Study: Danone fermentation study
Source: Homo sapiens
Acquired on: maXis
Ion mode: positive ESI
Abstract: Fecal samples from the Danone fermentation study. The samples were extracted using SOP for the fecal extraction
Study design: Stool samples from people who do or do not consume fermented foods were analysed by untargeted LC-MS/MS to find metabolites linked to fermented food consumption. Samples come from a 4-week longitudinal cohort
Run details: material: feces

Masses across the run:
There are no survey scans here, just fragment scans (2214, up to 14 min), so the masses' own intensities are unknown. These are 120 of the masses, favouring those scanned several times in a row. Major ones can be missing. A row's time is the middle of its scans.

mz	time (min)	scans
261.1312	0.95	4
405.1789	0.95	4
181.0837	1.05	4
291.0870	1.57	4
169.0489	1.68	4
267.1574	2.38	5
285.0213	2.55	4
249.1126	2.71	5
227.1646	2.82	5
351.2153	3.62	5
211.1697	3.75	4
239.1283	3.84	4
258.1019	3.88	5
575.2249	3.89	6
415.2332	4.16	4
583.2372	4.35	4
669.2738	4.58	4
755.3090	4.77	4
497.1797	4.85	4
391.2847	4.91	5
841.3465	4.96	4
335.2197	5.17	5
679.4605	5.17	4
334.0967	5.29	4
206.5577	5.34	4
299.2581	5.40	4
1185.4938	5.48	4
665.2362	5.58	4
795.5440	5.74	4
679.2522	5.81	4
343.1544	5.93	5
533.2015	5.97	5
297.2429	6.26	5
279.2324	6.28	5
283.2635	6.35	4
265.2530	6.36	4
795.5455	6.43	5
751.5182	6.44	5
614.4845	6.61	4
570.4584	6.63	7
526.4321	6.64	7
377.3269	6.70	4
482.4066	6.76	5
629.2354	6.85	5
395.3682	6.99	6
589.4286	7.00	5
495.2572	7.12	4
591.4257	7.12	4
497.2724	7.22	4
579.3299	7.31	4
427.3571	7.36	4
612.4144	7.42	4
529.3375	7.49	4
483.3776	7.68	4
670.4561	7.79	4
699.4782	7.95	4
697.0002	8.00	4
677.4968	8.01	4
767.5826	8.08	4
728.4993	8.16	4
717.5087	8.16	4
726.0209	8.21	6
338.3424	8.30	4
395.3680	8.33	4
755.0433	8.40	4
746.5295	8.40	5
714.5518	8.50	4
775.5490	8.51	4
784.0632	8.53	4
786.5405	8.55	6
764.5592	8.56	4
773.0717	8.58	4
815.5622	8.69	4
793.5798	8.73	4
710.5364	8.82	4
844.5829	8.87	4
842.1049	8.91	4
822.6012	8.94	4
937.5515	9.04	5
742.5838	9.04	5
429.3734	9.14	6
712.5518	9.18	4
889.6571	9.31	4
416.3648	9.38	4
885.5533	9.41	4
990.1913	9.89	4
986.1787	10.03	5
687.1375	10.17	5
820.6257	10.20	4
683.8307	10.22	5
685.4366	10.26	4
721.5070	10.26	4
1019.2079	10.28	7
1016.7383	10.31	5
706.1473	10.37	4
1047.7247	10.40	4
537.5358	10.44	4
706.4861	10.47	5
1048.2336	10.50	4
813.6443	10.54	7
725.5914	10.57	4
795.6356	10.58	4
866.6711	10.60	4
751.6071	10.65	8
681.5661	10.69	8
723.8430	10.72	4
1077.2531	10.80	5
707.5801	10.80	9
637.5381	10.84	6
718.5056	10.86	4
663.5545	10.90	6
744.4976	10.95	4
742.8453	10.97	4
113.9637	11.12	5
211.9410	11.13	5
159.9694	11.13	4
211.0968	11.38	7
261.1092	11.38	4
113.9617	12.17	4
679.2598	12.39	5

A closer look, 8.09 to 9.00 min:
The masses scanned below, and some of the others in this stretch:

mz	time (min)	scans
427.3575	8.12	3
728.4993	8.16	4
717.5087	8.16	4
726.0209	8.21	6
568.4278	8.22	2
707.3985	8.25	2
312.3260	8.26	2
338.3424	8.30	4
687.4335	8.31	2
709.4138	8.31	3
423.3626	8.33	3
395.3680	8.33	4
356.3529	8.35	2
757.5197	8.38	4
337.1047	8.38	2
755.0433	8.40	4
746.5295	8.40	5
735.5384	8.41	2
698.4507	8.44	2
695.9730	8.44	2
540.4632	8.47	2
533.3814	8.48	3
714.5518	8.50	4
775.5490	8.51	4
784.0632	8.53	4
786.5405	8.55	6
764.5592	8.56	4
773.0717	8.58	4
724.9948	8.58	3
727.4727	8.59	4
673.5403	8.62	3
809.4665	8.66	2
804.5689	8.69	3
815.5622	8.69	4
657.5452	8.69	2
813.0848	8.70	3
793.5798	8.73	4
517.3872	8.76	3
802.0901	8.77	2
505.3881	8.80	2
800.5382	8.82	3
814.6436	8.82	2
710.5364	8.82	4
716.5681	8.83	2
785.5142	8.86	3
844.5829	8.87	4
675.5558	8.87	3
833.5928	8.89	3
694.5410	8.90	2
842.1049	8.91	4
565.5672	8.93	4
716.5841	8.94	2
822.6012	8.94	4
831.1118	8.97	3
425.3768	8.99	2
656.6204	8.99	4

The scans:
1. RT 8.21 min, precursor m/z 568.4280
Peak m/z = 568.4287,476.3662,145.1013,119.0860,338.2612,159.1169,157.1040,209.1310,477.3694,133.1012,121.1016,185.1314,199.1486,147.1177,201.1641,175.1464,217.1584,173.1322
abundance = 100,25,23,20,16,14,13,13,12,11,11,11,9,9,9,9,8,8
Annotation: Fragments with one fitting formula: 173.1322 C13H17+, 159.1169 C12H15+, 145.1013 C11H13+, 133.1012 C10H13+, 121.1016 C9H13+, 119.0860 C9H11+.

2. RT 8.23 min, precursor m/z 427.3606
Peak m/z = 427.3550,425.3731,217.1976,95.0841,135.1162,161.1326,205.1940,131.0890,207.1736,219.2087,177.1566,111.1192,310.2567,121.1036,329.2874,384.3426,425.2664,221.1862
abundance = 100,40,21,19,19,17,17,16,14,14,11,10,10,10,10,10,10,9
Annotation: Fragments with one fitting formula: 161.1326 C12H17+.

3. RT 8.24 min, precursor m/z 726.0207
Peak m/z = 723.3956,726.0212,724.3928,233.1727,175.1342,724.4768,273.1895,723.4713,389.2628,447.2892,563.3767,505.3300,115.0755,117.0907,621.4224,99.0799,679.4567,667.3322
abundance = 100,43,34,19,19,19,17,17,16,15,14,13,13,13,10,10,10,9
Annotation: Fragments with one fitting formula: 117.0907 C6H13O2+, 115.0755 C6H11O2+.

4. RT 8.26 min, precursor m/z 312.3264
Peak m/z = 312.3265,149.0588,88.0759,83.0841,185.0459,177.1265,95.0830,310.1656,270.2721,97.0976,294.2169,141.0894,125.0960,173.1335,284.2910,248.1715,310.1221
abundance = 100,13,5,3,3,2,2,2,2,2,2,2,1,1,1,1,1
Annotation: Ion formula probably C20H42NO+. A better scan would help confirm this.

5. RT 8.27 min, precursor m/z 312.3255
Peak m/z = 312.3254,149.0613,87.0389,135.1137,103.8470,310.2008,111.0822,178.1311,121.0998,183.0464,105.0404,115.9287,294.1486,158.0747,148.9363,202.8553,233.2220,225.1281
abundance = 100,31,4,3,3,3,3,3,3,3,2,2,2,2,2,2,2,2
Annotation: Ion formula probably C20H42NO+. A better scan would help confirm this.

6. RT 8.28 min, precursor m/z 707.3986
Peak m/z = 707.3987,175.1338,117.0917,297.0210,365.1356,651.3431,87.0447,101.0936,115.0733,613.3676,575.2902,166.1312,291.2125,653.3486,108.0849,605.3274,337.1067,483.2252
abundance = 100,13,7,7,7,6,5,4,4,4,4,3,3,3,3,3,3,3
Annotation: Ion formula probably C36H60NaO12+.

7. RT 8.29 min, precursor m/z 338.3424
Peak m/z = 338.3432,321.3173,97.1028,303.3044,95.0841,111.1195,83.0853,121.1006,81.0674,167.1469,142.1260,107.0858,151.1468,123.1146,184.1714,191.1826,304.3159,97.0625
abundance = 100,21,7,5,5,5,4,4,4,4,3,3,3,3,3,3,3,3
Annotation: Ion formula probably C22H44NO+.

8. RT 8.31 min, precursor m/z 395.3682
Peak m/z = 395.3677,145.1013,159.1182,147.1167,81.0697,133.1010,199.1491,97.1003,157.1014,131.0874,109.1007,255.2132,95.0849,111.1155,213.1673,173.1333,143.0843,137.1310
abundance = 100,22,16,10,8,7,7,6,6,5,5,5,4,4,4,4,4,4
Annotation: Ion formula probably C29H47+. Class: Steroids and steroid derivatives.
Possible structures (probability): Ikshusterol, CCC(CCC(C)C1CCC2C3C(O)C=C4CC(O)CCC4(C)C3CCC12C)C(C)C as [M+H-2H2O]+: 0.19 | Stigmast-4-ene-3,6-diol, CCC(CCC(C)C1CCC2C3CC(O)C4=CC(O)CCC4(C)C3CCC12C)C(C)C as [M+H-2H2O]+: 0.04 | CCC(CCC(C)C1CCC2C3C=CC4=CC=CCC4(C)C3CCC12C)C(C)C as [M+H]+: 0.04 | something else: 0.73
Peak assignments: 395.3677 C29H47+ precursor | 199.1491 C15H19+ | 173.1333 C13H17+ | 157.1014 C12H13+ | 147.1167 C11H15+ | 145.1013 C11H13+ | 133.1010 C10H13+ | 109.1007 C8H13+ | 97.1003 C7H13+ | 95.0849 C7H11+ | 81.0697 C6H9+

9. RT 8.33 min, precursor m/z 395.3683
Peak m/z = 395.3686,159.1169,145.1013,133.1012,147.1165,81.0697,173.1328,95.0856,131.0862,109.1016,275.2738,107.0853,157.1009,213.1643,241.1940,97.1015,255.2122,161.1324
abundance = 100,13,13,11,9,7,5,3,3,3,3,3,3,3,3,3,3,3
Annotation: Ion formula probably C29H47+.
Possible structures (probability): Ikshusterol, CCC(CCC(C)C1CCC2C3C(O)C=C4CC(O)CCC4(C)C3CCC12C)C(C)C as [M+H-2H2O]+: 0.19 | Stigmast-4-ene-3,6-diol, CCC(CCC(C)C1CCC2C3CC(O)C4=CC(O)CCC4(C)C3CCC12C)C(C)C as [M+H-2H2O]+: 0.04 | CCC(CCC(C)C1CCC2C3C=CC4=CC=CCC4(C)C3CCC12C)C(C)C as [M+H]+: 0.04 | something else: 0.73
Peak assignments: 395.3686 C29H47+ precursor | 275.2738 C20H35+ | 213.1643 C16H21+ | 173.1328 C13H17+ | 161.1324 C12H17+ | 159.1169 C12H15+ | 157.1009 C12H13+ | 147.1165 C11H15+ | 145.1013 C11H13+ | 133.1012 C10H13+ | 131.0862 C10H11+ | 109.1016 C8H13+ | 107.0853 C8H11+ | 97.1015 C7H13+ | 95.0856 C7H11+ | 81.0697 C6H9+

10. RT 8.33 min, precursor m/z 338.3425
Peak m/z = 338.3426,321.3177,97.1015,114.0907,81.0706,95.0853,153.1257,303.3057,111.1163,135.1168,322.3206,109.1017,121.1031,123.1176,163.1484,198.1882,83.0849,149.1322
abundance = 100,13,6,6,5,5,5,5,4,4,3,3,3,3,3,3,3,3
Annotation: Ion formula C22H44NO+; adduct and structure open. Class: Fatty Acyls.
Peak assignments: 338.3426 C22H44NO+ precursor | 303.3057 C22H39+ (H2O + NH3 lost) | 163.1484 C12H19+ | 149.1322 C11H17+ | 135.1168 C10H15+ | 123.1176 C9H15+ | 114.0907 C6H12NO+ | 111.1163 C8H15+ | 109.1017 C8H13+ | 97.1015 C7H13+ | 95.0853 C7H11+ | 83.0849 C6H11+ | 81.0706 C6H9+

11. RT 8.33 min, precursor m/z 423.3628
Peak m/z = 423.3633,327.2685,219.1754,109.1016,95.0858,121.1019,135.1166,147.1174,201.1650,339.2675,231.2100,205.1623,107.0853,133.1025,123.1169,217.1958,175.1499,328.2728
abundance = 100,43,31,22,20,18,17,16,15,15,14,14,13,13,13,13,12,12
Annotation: C30H47O+; most likely C30H46O as [M+H]+. No structure assigned.
Peak assignments: 423.3633 C30H47O+ precursor | 339.2675 C24H35O+ (C6H12 lost) | 327.2685 C23H35O+ (C7H12 lost) | 231.2100 C17H27+ | 219.1754 C15H23O+ | 217.1958 C16H25+ | 147.1174 C11H15+ | 135.1166 C10H15+ | 123.1169 C9H15+ | 121.1019 C9H13+ | 109.1016 C8H13+ | 107.0853 C8H11+ | 95.0858 C7H11+

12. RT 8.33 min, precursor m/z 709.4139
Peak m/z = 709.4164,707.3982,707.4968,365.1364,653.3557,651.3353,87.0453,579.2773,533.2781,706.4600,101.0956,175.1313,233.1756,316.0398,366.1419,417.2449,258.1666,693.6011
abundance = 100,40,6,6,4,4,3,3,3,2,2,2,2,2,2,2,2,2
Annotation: Ion formula probably C36H62NaO12+.

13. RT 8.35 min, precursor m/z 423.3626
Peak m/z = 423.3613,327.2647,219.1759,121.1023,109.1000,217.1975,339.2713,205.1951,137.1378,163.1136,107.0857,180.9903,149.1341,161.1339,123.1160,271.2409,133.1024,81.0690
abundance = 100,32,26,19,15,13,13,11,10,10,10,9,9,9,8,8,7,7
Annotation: Ion formula C30H47O+; adduct and structure open. A better scan would help confirm this.

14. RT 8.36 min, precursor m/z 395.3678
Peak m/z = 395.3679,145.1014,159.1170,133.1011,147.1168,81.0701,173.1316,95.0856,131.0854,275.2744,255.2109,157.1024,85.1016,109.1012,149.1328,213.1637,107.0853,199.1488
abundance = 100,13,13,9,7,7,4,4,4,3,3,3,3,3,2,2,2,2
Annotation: Ion formula probably C29H47+.
Possible structures (probability): Ikshusterol, CCC(CCC(C)C1CCC2C3C(O)C=C4CC(O)CCC4(C)C3CCC12C)C(C)C as [M+H-2H2O]+: 0.19 | Stigmast-4-ene-3,6-diol, CCC(CCC(C)C1CCC2C3CC(O)C4=CC(O)CCC4(C)C3CCC12C)C(C)C as [M+H-2H2O]+: 0.04 | CCC(CCC(C)C1CCC2C3C=CC4=CC=CCC4(C)C3CCC12C)C(C)C as [M+H]+: 0.04 | something else: 0.73
Peak assignments: 395.3679 C29H47+ precursor | 275.2744 C20H35+ | 255.2109 C19H27+ | 213.1637 C16H21+ | 199.1488 C15H19+ | 159.1170 C12H15+ | 149.1328 C11H17+ | 147.1168 C11H15+ | 145.1014 C11H13+ | 133.1011 C10H13+ | 131.0854 C10H11+ | 109.1012 C8H13+ | 107.0853 C8H11+ | 95.0856 C7H11+ | 85.1016 C6H13+ | 81.0701 C6H9+

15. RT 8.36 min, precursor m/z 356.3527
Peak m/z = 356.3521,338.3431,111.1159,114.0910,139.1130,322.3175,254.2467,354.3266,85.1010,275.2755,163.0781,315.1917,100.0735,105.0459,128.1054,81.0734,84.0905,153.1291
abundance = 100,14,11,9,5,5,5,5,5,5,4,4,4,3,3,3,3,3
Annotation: Ion formula C22H46NO2+; adduct and structure open.

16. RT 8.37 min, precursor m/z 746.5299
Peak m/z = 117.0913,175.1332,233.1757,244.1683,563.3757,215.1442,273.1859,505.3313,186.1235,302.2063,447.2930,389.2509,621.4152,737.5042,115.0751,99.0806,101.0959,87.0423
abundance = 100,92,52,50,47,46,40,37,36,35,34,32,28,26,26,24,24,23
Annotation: Fragments with one fitting formula: 117.0913 C6H13O2+, 115.0751 C6H11O2+, 101.0959 C6H13O+, 99.0806 C6H11O+.

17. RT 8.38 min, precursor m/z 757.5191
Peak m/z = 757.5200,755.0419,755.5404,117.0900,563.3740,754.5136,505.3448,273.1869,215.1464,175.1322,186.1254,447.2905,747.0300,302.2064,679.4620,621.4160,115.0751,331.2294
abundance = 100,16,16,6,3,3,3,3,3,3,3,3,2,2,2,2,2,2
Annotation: Fragments with one fitting formula: 115.0751 C6H11O2+.

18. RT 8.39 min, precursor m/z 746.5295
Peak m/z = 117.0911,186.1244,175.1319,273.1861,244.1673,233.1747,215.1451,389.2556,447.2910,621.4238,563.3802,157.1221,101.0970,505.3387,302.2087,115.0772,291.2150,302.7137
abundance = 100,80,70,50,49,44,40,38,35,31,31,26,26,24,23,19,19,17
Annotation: Fragments with one fitting formula: 157.1221 C9H17O2+, 117.0911 C6H13O2+.

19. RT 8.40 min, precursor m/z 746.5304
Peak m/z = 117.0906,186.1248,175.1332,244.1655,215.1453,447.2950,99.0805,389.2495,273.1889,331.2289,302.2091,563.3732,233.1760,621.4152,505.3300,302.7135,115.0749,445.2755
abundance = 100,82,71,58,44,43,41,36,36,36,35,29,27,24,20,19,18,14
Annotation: Fragments with one fitting formula: 117.0906 C6H13O2+, 99.0805 C6H11O+.

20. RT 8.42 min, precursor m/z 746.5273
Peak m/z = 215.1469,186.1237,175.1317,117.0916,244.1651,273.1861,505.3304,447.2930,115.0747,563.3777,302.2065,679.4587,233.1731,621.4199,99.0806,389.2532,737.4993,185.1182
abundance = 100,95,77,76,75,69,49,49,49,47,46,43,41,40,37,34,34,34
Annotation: Fragments with one fitting formula: 117.0916 C6H13O2+, 99.0806 C6H11O+.

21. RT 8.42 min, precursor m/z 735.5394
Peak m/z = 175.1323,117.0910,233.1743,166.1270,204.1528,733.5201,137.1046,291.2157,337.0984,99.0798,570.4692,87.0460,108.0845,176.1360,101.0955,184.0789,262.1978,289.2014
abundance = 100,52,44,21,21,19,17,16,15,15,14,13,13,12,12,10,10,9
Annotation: Fragments with one fitting formula: 117.0910 C6H13O2+.

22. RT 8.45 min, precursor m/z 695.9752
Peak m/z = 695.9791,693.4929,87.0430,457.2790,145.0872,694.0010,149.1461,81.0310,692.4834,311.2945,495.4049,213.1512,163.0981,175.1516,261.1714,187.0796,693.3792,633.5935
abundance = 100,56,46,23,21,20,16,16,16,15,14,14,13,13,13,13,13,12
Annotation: Fragments with one fitting formula: 163.0981 C8H11N4+.

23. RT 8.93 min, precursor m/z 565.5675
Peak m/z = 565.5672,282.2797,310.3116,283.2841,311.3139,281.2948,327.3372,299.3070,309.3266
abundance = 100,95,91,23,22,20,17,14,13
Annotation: Likely N-[2-(hexadecanoylamino)ethyl]octadecanamide, CCCCCCCCCCCCCCCCCC(=O)NCCNC(=O)CCCCCCCCCCCCCCC or a close isomer (C36H72N2O2, [M+H]+). Class: Fatty Acyls.
Peak assignments: 565.5672 C36H73N2O2+ precursor | 327.3372 C20H43N2O+ | 310.3116 C20H40NO+ | 309.3266 C20H41N2+ | 299.3070 C18H39N2O+ | 282.2797 C18H36NO+ | 281.2948 C18H37N2+

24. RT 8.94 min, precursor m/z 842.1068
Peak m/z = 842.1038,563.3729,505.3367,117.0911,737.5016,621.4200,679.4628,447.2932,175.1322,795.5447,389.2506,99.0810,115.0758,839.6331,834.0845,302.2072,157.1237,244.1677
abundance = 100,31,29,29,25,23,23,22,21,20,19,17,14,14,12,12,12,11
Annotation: Fragments with one fitting formula: 117.0911 C6H13O2+, 115.0758 C6H11O2+, 99.0810 C6H11O+.

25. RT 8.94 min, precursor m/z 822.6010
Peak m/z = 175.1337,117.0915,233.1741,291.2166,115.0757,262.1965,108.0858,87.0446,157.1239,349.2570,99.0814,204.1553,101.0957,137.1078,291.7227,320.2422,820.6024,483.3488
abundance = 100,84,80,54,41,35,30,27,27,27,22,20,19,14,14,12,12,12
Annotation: Fragments with one fitting formula: 137.1078 C8H13N2+, 117.0915 C6H13O2+, 115.0757 C6H11O2+, 101.0957 C6H13O+, 87.0446 C4H7O2+.

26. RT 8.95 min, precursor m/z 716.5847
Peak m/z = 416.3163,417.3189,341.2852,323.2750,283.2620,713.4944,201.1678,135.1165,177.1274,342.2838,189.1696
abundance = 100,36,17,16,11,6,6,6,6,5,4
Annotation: C44H78NO6+; most likely C44H77NO6 as [M+H]+. No structure assigned.
Possible structures for C44H77NO6 [M+H]+ (probability): CCCCCCC(O)CCCCCCCCCCC(=O)OC1CCC2(C)C(CCC3C2CCC2(C)C(C(C)CCC(=O)NCC(=O)O)CCC32)C1 (in silico): 0.17 | something else: 0.83
Peak assignments: 416.3163 C26H42NO3+ | 341.2852 C24H37O+ | 177.1274 C12H17O+ | 135.1165 C10H15+

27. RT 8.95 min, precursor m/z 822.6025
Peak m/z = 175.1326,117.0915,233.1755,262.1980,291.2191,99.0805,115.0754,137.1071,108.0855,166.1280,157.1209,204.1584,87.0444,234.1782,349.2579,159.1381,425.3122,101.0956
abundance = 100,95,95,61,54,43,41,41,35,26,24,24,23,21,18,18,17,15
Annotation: Fragments with one fitting formula: 159.1381 C9H19O2+, 137.1071 C8H13N2+, 117.0915 C6H13O2+, 115.0754 C6H11O2+, 99.0805 C6H11O+, 87.0444 C4H7O2+.

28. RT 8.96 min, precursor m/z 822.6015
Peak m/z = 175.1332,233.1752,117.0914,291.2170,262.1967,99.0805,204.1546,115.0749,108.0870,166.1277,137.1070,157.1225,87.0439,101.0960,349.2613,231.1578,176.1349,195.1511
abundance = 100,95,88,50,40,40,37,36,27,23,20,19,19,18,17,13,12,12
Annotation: Fragments with one fitting formula: 157.1225 C9H17O2+, 137.1070 C8H13N2+, 117.0914 C6H13O2+, 101.0960 C6H13O+, 99.0805 C6H11O+, 87.0439 C4H7O2+.

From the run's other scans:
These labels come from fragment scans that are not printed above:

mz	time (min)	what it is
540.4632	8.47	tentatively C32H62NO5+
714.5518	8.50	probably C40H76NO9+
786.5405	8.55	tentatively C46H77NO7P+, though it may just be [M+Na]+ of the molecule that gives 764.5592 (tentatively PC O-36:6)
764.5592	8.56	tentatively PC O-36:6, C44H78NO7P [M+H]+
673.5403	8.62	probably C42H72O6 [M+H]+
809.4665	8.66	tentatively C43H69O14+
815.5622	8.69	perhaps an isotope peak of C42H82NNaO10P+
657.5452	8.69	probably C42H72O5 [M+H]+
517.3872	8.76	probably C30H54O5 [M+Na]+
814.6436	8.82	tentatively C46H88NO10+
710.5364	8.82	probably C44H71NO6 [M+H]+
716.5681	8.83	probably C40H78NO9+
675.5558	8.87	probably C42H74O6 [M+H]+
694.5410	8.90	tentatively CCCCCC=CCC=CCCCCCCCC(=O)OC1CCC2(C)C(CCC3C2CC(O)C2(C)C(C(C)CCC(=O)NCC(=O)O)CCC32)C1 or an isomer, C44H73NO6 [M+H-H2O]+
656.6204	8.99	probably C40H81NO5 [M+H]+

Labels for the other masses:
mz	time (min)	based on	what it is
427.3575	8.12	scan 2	unassigned
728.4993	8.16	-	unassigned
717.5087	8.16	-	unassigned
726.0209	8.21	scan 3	unassigned
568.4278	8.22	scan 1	unassigned
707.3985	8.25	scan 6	tentatively C36H60NaO12+
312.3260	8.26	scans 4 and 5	tentatively C20H42NO+
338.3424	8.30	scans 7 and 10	tentatively C22H44NO+
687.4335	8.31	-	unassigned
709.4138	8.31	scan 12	tentatively C36H62NaO12+
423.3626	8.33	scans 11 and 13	probably C30H46O [M+H]+
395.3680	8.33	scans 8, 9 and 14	tentatively C29H47+
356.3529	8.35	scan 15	probably C22H46NO2+
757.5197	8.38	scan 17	unassigned
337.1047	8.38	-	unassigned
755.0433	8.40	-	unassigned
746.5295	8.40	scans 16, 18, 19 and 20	unassigned
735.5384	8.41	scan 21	unassigned
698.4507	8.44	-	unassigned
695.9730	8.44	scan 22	unassigned
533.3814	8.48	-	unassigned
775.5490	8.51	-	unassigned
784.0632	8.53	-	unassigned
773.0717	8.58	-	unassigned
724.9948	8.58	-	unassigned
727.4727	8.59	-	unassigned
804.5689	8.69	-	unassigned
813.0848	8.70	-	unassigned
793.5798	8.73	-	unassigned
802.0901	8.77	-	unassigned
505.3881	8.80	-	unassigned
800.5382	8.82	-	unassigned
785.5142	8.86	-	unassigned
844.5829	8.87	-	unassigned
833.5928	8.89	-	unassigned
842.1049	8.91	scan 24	unassigned
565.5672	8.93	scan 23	likely N-[2-(hexadecanoylamino)ethyl]octadecanamide or an isomer, C36H72N2O2 [M+H]+, usually a lab contaminant
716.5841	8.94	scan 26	probably C44H77NO6 [M+H]+
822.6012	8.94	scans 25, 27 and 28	unassigned
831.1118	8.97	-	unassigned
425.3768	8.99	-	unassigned